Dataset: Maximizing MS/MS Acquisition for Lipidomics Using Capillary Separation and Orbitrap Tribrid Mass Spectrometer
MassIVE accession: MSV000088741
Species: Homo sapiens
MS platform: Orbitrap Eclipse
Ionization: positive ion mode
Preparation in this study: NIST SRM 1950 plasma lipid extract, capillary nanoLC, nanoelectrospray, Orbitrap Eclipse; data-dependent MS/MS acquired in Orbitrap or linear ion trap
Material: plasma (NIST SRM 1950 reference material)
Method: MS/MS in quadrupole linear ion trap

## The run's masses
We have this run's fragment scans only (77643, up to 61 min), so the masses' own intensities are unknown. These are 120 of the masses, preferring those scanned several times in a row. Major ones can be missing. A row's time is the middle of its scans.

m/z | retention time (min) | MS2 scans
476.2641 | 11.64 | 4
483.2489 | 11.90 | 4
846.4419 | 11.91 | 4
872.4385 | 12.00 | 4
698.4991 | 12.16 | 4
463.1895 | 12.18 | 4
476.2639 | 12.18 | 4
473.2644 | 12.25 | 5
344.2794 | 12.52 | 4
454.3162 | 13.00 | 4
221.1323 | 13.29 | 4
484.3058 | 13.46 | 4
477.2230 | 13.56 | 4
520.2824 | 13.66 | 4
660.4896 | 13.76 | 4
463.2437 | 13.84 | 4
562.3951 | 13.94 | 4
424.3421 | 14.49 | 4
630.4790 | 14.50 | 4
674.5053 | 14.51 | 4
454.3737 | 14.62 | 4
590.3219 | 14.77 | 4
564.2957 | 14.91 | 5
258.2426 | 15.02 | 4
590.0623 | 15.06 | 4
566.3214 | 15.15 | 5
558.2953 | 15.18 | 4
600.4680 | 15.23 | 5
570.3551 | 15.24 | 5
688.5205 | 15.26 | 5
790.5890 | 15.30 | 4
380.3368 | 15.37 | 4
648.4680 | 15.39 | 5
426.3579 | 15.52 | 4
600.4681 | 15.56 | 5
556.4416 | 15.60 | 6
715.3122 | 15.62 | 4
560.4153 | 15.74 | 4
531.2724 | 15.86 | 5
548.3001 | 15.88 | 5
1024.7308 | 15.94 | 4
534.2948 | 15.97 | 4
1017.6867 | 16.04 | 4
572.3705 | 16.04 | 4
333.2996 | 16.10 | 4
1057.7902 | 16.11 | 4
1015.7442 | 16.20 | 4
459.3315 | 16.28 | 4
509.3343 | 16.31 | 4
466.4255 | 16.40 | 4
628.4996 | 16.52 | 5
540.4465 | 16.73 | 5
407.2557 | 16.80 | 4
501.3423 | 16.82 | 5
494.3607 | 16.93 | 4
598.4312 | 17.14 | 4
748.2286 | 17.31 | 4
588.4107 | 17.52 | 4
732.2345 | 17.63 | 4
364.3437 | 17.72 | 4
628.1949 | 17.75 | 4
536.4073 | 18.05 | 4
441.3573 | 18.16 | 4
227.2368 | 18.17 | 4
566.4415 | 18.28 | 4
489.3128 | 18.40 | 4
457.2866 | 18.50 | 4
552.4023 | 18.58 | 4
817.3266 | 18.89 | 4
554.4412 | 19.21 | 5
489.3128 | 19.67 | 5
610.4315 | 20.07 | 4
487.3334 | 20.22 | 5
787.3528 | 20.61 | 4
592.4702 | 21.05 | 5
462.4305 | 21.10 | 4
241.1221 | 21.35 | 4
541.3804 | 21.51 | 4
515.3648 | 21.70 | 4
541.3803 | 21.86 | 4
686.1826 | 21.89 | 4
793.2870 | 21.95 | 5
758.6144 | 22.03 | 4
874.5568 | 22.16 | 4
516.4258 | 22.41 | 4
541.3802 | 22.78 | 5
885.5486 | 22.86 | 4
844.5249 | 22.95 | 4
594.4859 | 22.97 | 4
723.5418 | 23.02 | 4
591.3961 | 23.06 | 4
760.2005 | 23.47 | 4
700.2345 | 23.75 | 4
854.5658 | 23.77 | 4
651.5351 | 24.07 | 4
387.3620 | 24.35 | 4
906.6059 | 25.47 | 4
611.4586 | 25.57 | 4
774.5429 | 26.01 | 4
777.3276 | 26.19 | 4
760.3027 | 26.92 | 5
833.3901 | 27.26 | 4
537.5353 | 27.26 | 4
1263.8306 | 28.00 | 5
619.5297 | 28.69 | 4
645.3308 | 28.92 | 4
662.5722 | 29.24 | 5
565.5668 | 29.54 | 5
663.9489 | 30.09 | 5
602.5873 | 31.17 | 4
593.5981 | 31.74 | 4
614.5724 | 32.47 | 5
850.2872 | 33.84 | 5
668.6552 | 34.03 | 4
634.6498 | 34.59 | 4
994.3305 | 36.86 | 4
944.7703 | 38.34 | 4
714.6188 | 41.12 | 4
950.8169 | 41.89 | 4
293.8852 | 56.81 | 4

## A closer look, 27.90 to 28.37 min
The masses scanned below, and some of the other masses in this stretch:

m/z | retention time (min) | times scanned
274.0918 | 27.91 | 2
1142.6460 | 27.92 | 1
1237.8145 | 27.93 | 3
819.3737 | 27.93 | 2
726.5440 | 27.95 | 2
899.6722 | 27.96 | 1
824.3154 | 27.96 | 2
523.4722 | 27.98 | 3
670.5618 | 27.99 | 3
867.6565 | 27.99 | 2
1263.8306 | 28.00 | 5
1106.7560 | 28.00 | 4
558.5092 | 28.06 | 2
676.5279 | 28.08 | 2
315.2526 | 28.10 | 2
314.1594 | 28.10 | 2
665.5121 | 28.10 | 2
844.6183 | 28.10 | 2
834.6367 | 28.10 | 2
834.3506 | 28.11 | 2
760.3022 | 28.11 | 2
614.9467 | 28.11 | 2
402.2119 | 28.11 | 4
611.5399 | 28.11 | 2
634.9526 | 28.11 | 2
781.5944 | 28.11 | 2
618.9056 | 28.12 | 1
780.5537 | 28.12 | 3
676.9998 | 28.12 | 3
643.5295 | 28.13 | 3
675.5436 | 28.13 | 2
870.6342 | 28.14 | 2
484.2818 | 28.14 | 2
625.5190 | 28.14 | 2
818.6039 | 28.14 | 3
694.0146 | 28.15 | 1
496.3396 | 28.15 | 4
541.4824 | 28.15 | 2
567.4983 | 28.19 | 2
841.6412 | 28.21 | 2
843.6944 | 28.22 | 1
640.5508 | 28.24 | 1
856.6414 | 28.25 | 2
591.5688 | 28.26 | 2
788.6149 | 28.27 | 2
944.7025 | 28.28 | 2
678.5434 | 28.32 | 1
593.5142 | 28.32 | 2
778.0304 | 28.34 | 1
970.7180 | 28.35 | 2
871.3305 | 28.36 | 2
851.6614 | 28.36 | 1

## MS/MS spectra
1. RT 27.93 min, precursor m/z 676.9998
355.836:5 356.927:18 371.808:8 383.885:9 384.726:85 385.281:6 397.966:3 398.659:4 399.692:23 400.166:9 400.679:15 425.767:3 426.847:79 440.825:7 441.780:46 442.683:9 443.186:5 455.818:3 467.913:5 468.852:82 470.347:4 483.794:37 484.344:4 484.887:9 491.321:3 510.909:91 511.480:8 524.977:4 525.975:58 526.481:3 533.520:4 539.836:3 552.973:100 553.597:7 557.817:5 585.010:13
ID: Reads as inorganic or metal-containing ion.

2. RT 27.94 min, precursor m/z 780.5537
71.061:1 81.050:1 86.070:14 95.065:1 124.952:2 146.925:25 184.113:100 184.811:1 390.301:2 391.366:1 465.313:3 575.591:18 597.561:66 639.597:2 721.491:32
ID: Best ion formula, uncertain: C44H79NO8P+. This scan alone may not settle the call.

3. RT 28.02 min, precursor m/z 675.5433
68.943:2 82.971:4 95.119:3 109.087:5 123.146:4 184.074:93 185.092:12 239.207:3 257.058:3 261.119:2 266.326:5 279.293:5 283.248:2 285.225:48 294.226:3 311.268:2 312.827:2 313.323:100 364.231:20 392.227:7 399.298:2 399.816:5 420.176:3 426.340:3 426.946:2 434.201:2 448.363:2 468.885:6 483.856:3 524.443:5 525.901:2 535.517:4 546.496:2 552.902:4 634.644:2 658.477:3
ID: sphingomyelin; SM 32:1;O2; C37H75N2O6P; [M+H]+.
Peak assignments: 185.092: C8H13N2O3+

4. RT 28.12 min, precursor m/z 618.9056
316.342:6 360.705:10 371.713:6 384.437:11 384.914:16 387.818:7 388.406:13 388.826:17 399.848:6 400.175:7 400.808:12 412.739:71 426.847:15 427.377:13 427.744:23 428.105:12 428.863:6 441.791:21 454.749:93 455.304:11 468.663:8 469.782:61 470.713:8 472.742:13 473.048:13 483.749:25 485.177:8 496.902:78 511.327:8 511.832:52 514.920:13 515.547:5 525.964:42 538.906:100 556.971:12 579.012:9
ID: Reads as inorganic or metal-containing ion.

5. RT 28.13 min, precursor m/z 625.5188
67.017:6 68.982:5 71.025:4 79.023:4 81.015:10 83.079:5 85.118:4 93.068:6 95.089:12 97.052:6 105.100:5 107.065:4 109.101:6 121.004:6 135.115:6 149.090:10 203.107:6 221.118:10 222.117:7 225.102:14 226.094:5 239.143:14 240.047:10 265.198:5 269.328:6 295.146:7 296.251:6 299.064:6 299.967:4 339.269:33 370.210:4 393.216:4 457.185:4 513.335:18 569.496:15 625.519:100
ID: Best ion formula, uncertain: C41H69O4+.

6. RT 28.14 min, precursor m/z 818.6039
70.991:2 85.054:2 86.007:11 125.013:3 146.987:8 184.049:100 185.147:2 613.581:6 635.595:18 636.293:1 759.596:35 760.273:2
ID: Best ion formula, uncertain: C48H85NO7P+. This scan alone may not settle the call.
Peak assignments: 635.595: C41H79O4+

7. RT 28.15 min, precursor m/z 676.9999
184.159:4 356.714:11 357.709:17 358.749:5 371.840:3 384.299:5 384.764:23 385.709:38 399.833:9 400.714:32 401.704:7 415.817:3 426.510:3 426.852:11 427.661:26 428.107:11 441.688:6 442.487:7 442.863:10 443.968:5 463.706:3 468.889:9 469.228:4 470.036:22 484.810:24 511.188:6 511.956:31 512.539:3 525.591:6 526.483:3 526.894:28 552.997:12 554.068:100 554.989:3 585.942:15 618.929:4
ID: Reads as inorganic or metal-containing ion.

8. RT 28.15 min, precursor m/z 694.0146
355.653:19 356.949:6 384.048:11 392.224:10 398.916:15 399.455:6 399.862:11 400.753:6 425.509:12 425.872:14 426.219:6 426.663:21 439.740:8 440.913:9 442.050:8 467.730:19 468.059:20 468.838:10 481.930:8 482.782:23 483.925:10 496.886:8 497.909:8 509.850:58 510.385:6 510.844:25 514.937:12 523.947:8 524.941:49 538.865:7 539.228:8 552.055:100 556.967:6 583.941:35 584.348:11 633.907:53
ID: Reads as inorganic or metal-containing ion.

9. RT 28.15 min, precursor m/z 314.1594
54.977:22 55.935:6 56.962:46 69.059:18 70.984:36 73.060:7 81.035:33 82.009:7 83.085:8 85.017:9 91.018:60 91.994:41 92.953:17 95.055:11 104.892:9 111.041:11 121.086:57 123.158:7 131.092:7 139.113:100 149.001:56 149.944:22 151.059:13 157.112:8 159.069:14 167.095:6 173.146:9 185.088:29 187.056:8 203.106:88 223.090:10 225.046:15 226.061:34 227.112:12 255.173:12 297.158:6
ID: Best ion formula, uncertain: C15H24NO6+. Some main peaks are unassigned, so the spectrum may be mixed.

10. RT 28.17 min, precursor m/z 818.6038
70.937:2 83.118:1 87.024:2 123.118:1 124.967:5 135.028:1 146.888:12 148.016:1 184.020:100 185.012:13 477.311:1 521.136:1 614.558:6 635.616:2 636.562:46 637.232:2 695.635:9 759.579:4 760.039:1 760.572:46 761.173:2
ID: Best ion formula, uncertain: C48H85NO7P+. This scan alone may not settle the call. Some main peaks are unassigned, so the spectrum may be mixed.

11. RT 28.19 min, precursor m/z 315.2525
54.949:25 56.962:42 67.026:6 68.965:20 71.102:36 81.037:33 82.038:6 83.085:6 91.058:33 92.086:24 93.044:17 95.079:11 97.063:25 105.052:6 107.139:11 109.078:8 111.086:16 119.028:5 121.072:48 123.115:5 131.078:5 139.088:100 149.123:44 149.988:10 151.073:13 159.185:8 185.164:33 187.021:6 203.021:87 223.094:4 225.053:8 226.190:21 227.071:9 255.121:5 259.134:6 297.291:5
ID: No formula scored well. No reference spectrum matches.

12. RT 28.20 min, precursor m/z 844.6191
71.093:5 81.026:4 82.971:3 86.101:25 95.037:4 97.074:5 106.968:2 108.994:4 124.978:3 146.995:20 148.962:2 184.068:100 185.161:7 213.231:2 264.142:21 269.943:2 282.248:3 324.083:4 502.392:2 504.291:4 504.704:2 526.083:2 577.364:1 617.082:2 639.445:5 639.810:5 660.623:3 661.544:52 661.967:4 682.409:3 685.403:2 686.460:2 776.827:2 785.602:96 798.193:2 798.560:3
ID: Best ion formula, uncertain: C48H88NNaO7P+. This scan alone may not settle the call.

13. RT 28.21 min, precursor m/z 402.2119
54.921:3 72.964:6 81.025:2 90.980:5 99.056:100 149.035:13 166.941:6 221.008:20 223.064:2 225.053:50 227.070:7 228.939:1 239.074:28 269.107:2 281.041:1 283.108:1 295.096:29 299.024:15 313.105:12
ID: Reads as siloxane background ion. This scan alone may not settle the call.

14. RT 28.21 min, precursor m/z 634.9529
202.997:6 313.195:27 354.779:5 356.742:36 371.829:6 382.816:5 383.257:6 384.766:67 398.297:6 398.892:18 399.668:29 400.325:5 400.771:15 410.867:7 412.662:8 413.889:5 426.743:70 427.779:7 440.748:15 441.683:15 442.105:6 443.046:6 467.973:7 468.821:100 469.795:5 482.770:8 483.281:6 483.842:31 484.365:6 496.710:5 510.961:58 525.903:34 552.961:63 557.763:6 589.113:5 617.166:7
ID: Reads as inorganic or metal-containing ion.

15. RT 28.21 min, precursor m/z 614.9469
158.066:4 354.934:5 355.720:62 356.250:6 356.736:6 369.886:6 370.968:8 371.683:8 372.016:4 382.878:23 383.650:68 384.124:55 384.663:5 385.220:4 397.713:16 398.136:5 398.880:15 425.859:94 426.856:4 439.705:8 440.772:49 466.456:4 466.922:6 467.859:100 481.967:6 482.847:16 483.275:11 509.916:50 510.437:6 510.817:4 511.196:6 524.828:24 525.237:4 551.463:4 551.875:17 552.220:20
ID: Reads as inorganic or metal-containing ion.

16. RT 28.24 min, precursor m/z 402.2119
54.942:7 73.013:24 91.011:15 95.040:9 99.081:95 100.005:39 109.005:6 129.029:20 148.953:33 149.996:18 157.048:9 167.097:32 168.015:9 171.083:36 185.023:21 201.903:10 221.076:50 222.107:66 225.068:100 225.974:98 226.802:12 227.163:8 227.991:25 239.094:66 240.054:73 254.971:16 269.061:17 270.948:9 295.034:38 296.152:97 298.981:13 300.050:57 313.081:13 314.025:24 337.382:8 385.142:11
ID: Reads as siloxane background ion. This scan alone may not settle the call.

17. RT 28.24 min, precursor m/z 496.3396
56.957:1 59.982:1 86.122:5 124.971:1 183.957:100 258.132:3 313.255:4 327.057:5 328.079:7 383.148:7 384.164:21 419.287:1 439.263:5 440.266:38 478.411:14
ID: Best ion formula, uncertain: C24H51NO7P+.

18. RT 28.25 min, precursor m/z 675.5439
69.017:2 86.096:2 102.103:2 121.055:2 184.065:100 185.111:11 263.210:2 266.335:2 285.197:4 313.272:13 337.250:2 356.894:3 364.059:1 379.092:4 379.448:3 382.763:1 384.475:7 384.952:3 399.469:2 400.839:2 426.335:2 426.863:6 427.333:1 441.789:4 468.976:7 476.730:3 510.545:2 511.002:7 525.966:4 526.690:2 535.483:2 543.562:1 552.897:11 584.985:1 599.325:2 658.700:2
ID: Best ion formula, uncertain: C37H76N2O6P+.
Peak assignments: 313.272: C19H37O3+

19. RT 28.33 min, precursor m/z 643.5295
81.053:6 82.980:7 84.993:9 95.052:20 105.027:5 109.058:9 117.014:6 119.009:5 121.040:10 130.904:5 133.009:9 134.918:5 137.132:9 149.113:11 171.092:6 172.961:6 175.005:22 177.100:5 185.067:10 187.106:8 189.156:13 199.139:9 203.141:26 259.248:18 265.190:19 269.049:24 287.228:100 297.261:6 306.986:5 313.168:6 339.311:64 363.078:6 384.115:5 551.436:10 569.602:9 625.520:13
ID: Ion formula C41H71O5+; adduct and structure open. This scan alone may not settle the call. Some main peaks are unassigned, so the spectrum may be mixed.

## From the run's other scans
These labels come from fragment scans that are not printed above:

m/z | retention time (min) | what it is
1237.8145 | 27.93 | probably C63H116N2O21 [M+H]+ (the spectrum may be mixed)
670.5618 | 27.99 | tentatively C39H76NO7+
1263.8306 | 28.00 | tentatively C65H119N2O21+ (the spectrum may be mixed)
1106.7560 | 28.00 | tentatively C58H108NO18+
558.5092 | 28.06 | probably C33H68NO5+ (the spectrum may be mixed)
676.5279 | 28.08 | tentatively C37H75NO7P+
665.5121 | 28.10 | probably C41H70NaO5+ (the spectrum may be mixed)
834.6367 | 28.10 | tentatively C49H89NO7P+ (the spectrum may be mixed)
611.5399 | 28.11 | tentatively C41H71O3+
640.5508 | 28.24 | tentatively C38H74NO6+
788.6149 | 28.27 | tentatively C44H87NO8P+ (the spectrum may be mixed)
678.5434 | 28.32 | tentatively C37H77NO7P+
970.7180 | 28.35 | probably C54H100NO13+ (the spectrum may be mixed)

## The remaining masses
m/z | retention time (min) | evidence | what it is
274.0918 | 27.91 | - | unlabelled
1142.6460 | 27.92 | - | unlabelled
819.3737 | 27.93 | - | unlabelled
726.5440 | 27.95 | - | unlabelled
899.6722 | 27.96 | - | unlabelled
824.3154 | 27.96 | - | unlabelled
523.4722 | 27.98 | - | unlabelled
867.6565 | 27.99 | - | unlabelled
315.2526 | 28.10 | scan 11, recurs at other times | unlabelled (perhaps background, or a peak's tail)
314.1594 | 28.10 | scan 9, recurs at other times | tentatively C15H24NO6+ (the spectrum may be mixed) (perhaps background, or a peak's tail)
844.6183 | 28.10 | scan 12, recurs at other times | tentatively C48H88NNaO7P+ (perhaps background, or a peak's tail)
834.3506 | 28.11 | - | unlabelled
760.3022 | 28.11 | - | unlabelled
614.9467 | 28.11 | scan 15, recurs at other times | probably an inorganic or metal-containing ion (perhaps background, or a peak's tail)
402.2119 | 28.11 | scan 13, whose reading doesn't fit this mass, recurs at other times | unlabelled (perhaps background, or a peak's tail)
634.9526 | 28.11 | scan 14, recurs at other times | probably an inorganic or metal-containing ion (perhaps background, or a peak's tail)
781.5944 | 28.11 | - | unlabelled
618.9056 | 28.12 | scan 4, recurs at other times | probably an inorganic or metal-containing ion (perhaps background, or a peak's tail)
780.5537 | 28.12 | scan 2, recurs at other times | tentatively C44H79NO8P+ (perhaps background, or a peak's tail)
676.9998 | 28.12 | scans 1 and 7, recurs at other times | probably an inorganic or metal-containing ion (perhaps background, or a peak's tail)
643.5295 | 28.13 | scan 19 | probably C41H71O5+ (the spectrum may be mixed)
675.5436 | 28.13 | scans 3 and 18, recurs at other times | SM 32:1;O2, C37H75N2O6P [M+H]+ (perhaps background, or a peak's tail)
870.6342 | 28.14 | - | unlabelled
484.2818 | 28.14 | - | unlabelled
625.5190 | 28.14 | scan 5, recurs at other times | tentatively C41H69O4+ (perhaps background, or a peak's tail)
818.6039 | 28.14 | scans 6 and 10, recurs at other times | tentatively C48H85NO7P+ (perhaps background, or a peak's tail)
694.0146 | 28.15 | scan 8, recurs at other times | probably an inorganic or metal-containing ion (perhaps background, or a peak's tail)
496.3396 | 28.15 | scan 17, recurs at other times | tentatively C24H51NO7P+ (perhaps background, or a peak's tail)
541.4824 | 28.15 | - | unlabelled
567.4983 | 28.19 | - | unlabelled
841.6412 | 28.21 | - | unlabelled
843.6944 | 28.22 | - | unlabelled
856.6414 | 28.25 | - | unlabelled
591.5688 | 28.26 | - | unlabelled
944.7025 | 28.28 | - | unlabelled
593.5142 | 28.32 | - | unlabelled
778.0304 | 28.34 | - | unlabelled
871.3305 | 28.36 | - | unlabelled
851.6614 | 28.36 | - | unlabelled